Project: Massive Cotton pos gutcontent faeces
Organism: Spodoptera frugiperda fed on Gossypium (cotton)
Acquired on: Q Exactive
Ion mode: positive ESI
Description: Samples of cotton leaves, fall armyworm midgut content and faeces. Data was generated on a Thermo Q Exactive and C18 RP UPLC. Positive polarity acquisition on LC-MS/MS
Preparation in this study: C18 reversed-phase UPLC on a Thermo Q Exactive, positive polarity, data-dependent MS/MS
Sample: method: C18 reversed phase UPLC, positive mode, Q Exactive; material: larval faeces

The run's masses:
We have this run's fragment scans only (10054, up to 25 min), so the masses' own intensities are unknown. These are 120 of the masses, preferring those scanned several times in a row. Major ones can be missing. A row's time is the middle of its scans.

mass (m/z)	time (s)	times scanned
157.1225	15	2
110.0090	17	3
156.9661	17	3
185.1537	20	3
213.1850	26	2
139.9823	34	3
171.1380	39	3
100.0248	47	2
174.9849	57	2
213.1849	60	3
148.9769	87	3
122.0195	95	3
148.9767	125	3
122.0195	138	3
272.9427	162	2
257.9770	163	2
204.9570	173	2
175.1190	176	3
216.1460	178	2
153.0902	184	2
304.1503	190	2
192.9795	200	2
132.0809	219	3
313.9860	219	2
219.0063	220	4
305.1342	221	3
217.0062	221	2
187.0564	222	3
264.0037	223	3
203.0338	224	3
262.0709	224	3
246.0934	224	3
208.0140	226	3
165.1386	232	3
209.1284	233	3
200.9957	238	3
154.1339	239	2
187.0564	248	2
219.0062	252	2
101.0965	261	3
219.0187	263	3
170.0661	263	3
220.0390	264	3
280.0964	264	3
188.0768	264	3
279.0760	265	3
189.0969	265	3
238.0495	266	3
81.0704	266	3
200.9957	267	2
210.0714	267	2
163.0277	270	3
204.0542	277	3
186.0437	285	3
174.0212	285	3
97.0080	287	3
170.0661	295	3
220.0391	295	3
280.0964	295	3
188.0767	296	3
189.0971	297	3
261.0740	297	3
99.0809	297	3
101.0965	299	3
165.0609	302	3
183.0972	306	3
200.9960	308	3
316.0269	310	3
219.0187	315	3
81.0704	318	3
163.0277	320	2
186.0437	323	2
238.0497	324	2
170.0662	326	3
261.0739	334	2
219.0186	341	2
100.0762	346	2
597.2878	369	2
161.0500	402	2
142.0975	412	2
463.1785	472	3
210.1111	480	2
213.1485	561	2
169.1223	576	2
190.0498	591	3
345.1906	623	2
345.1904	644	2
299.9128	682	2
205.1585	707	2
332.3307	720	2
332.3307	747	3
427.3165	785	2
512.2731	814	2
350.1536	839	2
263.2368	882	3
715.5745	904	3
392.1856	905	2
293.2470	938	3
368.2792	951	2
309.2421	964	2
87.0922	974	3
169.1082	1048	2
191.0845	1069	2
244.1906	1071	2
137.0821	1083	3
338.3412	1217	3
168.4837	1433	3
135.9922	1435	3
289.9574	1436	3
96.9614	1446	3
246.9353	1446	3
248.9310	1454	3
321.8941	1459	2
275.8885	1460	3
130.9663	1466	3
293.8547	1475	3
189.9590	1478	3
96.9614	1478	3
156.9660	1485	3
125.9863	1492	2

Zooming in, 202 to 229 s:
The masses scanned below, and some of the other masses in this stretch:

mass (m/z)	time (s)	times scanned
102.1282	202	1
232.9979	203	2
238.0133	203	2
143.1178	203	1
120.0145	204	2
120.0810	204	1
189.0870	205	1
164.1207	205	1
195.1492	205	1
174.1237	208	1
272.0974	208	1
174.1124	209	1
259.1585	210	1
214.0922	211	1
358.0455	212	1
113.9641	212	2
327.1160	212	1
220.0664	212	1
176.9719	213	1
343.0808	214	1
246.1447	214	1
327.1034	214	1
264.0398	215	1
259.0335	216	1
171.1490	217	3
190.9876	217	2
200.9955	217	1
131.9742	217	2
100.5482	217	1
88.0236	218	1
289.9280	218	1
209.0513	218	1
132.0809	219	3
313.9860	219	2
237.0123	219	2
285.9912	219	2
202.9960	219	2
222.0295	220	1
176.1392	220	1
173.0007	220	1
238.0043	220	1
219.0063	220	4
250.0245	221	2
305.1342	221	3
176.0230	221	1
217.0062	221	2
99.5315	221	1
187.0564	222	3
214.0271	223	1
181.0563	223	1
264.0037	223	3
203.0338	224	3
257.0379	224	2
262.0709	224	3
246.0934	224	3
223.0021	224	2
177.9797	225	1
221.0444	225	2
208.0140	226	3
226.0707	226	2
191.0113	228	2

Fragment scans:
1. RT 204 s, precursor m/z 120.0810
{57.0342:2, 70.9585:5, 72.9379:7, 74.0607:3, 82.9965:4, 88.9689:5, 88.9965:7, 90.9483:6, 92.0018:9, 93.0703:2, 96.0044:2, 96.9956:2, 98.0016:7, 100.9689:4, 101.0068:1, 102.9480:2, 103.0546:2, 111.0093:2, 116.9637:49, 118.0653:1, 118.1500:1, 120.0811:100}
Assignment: Tentative composition C8H10N+. Possibly formed in the source.

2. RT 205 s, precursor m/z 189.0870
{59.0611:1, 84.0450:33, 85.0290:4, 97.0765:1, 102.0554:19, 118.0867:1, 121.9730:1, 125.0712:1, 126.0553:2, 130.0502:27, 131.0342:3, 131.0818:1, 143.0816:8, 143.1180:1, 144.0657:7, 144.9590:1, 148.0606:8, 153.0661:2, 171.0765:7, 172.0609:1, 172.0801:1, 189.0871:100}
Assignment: C7H13N2O4+; most likely C7H12N2O4 as [M+H]+. No structure assigned. Class: Carboxylic acids and derivatives.
Chance of each structure for C7H12N2O4 [M+H]+: 2-(1-aminoethylideneamino)pentanedioic acid, CC(N)=NC(CCC(=O)O)C(=O)O (44%); 2-(ethyldiazenyl)pentanedioic acid, CCN=NC(CCC(=O)O)C(=O)O (6%); 2-(methyliminomethylamino)pentanedioic acid, CN=CNC(CCC(=O)O)C(=O)O (5%); something else (45%)
Fragment ions: 59.0611: C2H7N2+; 84.0450: C4H6NO+; 85.0290: C4H5O2+; 102.0554: C4H8NO2+; 125.0712: C6H9N2O+; 126.0553: C6H8NO2+; 130.0502: C5H8NO3+; 131.0342: C5H7O4+; 143.0816: C6H11N2O2+; 144.0657: C6H10NO3+; 148.0606: C5H10NO4+; 153.0661: C7H9N2O2+; 171.0765: C7H11N2O3+; 189.0871: C7H13N2O4+ (precursor)

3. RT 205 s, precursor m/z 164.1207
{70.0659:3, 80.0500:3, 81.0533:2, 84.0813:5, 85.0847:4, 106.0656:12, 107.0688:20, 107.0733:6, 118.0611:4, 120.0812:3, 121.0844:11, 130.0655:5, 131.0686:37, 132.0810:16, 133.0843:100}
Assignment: No confident match or formula.

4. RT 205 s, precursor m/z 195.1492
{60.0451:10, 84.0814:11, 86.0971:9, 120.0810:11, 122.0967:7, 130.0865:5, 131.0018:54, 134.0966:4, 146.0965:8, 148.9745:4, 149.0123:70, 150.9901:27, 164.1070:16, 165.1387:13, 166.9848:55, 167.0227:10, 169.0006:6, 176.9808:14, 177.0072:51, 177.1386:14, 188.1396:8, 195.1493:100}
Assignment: Tentative composition C11H19N2O+. Much of the strong signal is not assigned to this ion.

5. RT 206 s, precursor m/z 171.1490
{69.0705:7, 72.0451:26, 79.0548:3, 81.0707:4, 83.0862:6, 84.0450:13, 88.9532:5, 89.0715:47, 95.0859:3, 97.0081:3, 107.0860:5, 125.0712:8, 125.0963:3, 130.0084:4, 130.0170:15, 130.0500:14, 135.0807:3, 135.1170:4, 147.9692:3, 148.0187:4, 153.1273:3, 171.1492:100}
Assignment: C9H19N2O+; most likely C9H18N2O as [M+H]+. No structure assigned.
Fragment ions: 69.0705: C5H9+; 72.0451: C3H6NO+; 79.0548: C6H7+; 81.0707: C6H9+; 83.0862: C6H11+; 84.0450: C4H6NO+; 89.0715: C3H9N2O+; 95.0859: C7H11+; 107.0860: C8H11+; 125.0963: C8H13O+; 171.1492: C9H19N2O+ (precursor)

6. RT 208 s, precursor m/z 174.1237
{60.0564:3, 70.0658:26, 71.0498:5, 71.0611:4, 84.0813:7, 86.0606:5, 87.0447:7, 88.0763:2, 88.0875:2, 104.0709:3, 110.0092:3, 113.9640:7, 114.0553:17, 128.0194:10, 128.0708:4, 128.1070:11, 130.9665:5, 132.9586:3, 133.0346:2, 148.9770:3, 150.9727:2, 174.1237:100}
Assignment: C7H16N3O2+; most likely C7H15N3O2 as [M+H]+. No structure assigned.
Chance of each structure for C7H15N3O2 [M+H]+: NIO, CC(=N)NCCCC(N)C(=O)O (26%); something else (74%)
Fragment ions: 70.0658: C4H8N+; 71.0498: C4H7O+; 71.0611: C3H7N2+; 84.0813: C5H10N+; 86.0606: C4H8NO+; 87.0447: C4H7O2+; 88.0763: C4H10NO+; 88.0875: C3H10N3+; 104.0709: C4H10NO2+; 114.0553: C5H8NO2+; 128.0708: C6H10NO2+; 174.1237: C7H16N3O2+ (precursor)

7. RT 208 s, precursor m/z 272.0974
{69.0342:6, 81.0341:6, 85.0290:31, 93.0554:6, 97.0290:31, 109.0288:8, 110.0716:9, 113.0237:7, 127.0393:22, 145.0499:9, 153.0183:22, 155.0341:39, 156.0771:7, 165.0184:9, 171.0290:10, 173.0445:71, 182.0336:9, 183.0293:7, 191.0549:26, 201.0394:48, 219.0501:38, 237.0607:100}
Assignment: C8H18NO9+; most likely C8H14O9 as [M+NH4]+. No structure assigned.
Fragment ions: 69.0342: C4H5O+; 81.0341: C5H5O+; 85.0290: C4H5O2+; 93.0554: C3H9O3+; 97.0290: C5H5O2+; 109.0288: C6H5O2+; 113.0237: C5H5O3+; 127.0393: C6H7O3+; 145.0499: C6H9O4+; 153.0183: C7H5O4+; 155.0341: C7H7O4+; 171.0290: C7H7O5+; 173.0445: C7H9O5+; 183.0293: C8H7O5+; 191.0549: C7H11O6+; 201.0394: C8H9O6+; 219.0501: C8H11O7+; 237.0607: C8H13O8+

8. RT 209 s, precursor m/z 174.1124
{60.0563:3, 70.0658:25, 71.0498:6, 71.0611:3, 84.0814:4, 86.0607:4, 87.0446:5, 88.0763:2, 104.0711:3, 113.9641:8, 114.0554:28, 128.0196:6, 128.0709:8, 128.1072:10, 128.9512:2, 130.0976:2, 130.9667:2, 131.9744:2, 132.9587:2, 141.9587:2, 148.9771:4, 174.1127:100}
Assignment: C8H16NO3+; most likely C8H15NO3 as [M+H]+. No structure assigned.
Fragment ions: 70.0658: C4H8N+; 71.0498: C4H7O+; 84.0814: C5H10N+; 86.0607: C4H8NO+; 87.0446: C4H7O2+; 88.0763: C4H10NO+; 104.0711: C4H10NO2+; 114.0554: C5H8NO2+; 128.0709: C6H10NO2+; 128.1072: C7H14NO+; 174.1127: C8H16NO3+ (precursor)

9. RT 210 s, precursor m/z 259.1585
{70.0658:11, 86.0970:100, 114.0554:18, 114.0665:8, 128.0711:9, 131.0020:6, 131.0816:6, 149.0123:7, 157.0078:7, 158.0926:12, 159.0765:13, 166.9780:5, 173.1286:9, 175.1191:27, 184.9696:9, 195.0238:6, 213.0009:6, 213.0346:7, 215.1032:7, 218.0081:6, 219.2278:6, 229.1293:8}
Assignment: Low-mass fragments fit 114.0665 C4H8N3O+, 86.0970 C5H12N+, 70.0658 C4H8N+. Commonly read as 86.0970 (leucine or isoleucine immonium), though other structures fit.

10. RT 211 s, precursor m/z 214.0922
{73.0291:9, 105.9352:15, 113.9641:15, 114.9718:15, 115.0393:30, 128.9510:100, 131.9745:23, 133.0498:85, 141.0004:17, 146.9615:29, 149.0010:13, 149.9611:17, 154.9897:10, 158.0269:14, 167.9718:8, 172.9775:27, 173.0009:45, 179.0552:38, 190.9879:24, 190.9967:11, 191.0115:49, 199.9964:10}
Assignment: Ion formula C6H16NO7+; adduct and structure open. This scan alone may not settle the call. Much of the strong signal is not assigned to this ion.

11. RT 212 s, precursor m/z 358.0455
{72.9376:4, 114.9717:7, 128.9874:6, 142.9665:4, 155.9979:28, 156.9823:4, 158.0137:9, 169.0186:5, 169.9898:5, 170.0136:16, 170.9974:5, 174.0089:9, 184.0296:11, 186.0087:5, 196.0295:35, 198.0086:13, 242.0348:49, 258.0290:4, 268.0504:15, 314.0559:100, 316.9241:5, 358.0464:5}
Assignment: Mass differences fit CO2 to 314.0559.

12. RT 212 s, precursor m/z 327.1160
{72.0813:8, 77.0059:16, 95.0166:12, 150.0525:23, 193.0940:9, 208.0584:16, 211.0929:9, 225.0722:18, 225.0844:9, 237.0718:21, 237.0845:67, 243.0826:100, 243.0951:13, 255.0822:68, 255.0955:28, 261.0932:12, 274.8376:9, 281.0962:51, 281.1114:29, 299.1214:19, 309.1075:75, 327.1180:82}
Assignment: Ion formula C12H20N2NaO7+; adduct and structure open. Class: Carboxylic acids and derivatives. Another ion of the same compound would help confirm this.
Fragment ions: 72.0813: C4H10N+; 150.0525: C6H9NNaO2+; 208.0584: C8H11NNaO4+; 211.0929: C6H15N2O6+; 225.0722: C6H13N2O7+; 225.0844: C8H14N2NaO4+; 237.0718: C7H13N2O7+; 237.0845: C9H14N2NaO4+; 243.0951: C8H16N2NaO5+; 255.0955: C9H16N2NaO5+; 281.1114: C11H18N2NaO5+; 299.1214: C11H20N2NaO6+; 309.1075: C12H18N2NaO6+; 327.1180: C12H20N2NaO7+ (precursor)

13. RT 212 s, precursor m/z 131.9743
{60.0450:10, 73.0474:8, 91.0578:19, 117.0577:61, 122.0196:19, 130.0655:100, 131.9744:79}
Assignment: Unknown.

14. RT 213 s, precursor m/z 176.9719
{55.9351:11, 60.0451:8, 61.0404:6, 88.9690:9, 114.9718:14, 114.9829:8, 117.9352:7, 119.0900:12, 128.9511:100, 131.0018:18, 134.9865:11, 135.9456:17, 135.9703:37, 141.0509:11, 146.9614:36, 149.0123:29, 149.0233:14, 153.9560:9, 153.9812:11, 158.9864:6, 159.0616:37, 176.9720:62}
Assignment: Reads as inorganic or metal-containing ion.

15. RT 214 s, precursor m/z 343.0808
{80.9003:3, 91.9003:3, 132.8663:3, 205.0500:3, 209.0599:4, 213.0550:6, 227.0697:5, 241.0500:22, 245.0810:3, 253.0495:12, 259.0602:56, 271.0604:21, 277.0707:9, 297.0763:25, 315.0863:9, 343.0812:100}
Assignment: Ion formula C18H15O7+; adduct and structure open.
Fragment ions: 205.0500: C11H9O4+; 209.0599: C14H9O2+; 213.0550: C13H9O3+; 241.0500: C14H9O4+; 245.0810: C14H13O4+; 253.0495: C15H9O4+; 259.0602: C14H11O5+; 271.0604: C15H11O5+; 277.0707: C14H13O6+; 297.0763: C17H13O5+; 315.0863: C17H15O6+; 343.0812: C18H15O7+ (precursor)

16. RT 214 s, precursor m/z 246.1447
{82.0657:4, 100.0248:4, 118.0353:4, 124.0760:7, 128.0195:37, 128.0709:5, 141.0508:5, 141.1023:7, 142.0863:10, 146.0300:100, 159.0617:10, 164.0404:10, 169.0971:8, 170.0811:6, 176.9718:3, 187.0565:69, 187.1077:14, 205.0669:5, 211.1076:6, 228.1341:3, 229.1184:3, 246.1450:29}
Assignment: Ion formula C10H20N3O4+; adduct and structure open. Another ion of the same compound would help confirm this. Much of the strong signal is not assigned to this ion.

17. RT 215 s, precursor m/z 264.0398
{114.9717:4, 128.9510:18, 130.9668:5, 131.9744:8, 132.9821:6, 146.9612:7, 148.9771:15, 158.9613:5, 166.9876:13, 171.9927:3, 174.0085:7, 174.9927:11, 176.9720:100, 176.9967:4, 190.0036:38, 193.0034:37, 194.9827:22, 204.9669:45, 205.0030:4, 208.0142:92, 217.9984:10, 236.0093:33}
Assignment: Formula candidates: C5H16NO7P2+ 0.45; C7H16KNO5P+ 0.36. Mass differences fit C2H4 to 236.0093, C2H6O to 217.9984, C3H9N to 204.9669.

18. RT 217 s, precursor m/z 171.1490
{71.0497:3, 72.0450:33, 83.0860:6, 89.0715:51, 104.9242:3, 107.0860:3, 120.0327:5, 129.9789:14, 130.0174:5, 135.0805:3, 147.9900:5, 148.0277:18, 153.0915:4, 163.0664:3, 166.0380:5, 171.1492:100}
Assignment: C9H19N2O+; most likely C9H18N2O as [M+H]+. No structure assigned. This scan alone may not settle the call.
Chance of each structure for C9H18N2O [M+H]+: 3-Cyclohexyl-1,1-dimethylurea, CN(C)C(=O)NC1CCCCC1 (12%); something else (88%)
Fragment ions: 71.0497: C4H7O+; 72.0450: C3H6NO+; 83.0860: C6H11+; 89.0715: C3H9N2O+; 107.0860: C8H11+; 171.1492: C9H19N2O+ (precursor)

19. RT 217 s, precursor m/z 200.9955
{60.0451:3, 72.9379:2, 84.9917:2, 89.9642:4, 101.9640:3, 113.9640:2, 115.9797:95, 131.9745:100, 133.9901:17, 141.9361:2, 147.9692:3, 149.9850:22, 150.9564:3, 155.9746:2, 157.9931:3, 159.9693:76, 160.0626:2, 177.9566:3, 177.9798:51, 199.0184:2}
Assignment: Reads as inorganic or metal-containing ion.

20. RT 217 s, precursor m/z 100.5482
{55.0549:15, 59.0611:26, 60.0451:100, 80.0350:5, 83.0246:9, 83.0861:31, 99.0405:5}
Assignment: Unknown.

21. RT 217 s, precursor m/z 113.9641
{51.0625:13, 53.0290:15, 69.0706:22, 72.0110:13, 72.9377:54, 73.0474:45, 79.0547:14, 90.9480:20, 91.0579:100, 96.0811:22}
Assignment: Probably not a sample metabolite as such: iron adduct ion, FeC2H4NO+. This scan alone may not settle the call.

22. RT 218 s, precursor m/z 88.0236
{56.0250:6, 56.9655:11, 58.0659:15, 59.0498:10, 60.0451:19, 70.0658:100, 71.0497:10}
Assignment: Unassigned.

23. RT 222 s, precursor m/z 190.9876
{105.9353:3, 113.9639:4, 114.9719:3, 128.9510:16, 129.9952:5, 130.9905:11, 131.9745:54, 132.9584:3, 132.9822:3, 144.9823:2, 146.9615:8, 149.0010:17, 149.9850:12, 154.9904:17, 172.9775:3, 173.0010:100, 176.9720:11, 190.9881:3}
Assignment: Reads as inorganic or metal-containing ion.

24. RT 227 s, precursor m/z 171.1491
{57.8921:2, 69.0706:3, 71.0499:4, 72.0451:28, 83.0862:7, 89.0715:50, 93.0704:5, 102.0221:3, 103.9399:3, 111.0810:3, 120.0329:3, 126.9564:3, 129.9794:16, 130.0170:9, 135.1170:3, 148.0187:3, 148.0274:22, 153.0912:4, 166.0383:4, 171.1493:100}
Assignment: C9H19N2O+; most likely C9H18N2O as [M+H]+. No structure assigned.
Chance of each structure for C9H18N2O [M+H]+: 3-Cyclohexyl-1,1-dimethylurea, CN(C)C(=O)NC1CCCCC1 (10%); something else (90%)
Fragment ions: 69.0706: C5H9+; 71.0499: C4H7O+; 72.0451: C3H6NO+; 83.0862: C6H11+; 89.0715: C3H9N2O+; 93.0704: C7H9+; 111.0810: C7H11O+; 171.1493: C9H19N2O+ (precursor)

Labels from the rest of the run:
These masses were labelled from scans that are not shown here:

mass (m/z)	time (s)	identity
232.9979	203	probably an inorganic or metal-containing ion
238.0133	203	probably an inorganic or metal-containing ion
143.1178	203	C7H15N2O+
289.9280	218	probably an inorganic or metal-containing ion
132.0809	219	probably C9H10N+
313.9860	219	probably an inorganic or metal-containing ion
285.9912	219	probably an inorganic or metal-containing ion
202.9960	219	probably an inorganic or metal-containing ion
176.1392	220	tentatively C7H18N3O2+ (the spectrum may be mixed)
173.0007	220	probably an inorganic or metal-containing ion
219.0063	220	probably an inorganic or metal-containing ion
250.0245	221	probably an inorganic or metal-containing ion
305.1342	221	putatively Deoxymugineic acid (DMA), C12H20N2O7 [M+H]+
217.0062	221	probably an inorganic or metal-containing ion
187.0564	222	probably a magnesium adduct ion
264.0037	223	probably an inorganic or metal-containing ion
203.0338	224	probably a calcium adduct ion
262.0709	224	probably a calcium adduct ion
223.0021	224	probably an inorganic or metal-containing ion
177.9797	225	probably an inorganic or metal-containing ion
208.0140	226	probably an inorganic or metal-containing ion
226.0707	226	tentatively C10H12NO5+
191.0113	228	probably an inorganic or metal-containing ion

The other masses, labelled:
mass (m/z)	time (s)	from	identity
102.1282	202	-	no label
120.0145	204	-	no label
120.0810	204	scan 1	tentatively C8H10N+
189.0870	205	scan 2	probably C7H12N2O4 [M+H]+
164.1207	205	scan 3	no label
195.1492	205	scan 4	tentatively C11H19N2O+ (the spectrum may be mixed)
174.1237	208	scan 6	probably C7H15N3O2 [M+H]+
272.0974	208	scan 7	probably C8H14O9 [M+NH4]+
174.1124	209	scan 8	probably C8H15NO3 [M+H]+
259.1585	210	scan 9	no label
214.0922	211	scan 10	probably C6H16NO7+ (the spectrum may be mixed)
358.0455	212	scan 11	no label
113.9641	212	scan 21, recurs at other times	probably an iron adduct ion (perhaps background, or a peak's tail)
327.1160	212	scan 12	probably C12H20N2NaO7+
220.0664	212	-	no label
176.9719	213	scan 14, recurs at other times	probably an inorganic or metal-containing ion (perhaps background, or a peak's tail)
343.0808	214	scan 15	C18H15O7+
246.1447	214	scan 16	probably C10H20N3O4+ (the spectrum may be mixed)
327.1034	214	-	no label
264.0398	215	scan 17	no label
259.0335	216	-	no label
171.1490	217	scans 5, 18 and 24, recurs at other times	probably C9H18N2O [M+H]+ (perhaps background, or a peak's tail)
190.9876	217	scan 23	probably an inorganic or metal-containing ion
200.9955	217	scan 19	probably an inorganic or metal-containing ion
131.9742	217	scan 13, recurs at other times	no label (perhaps background, or a peak's tail)
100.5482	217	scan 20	no label
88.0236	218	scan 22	no label
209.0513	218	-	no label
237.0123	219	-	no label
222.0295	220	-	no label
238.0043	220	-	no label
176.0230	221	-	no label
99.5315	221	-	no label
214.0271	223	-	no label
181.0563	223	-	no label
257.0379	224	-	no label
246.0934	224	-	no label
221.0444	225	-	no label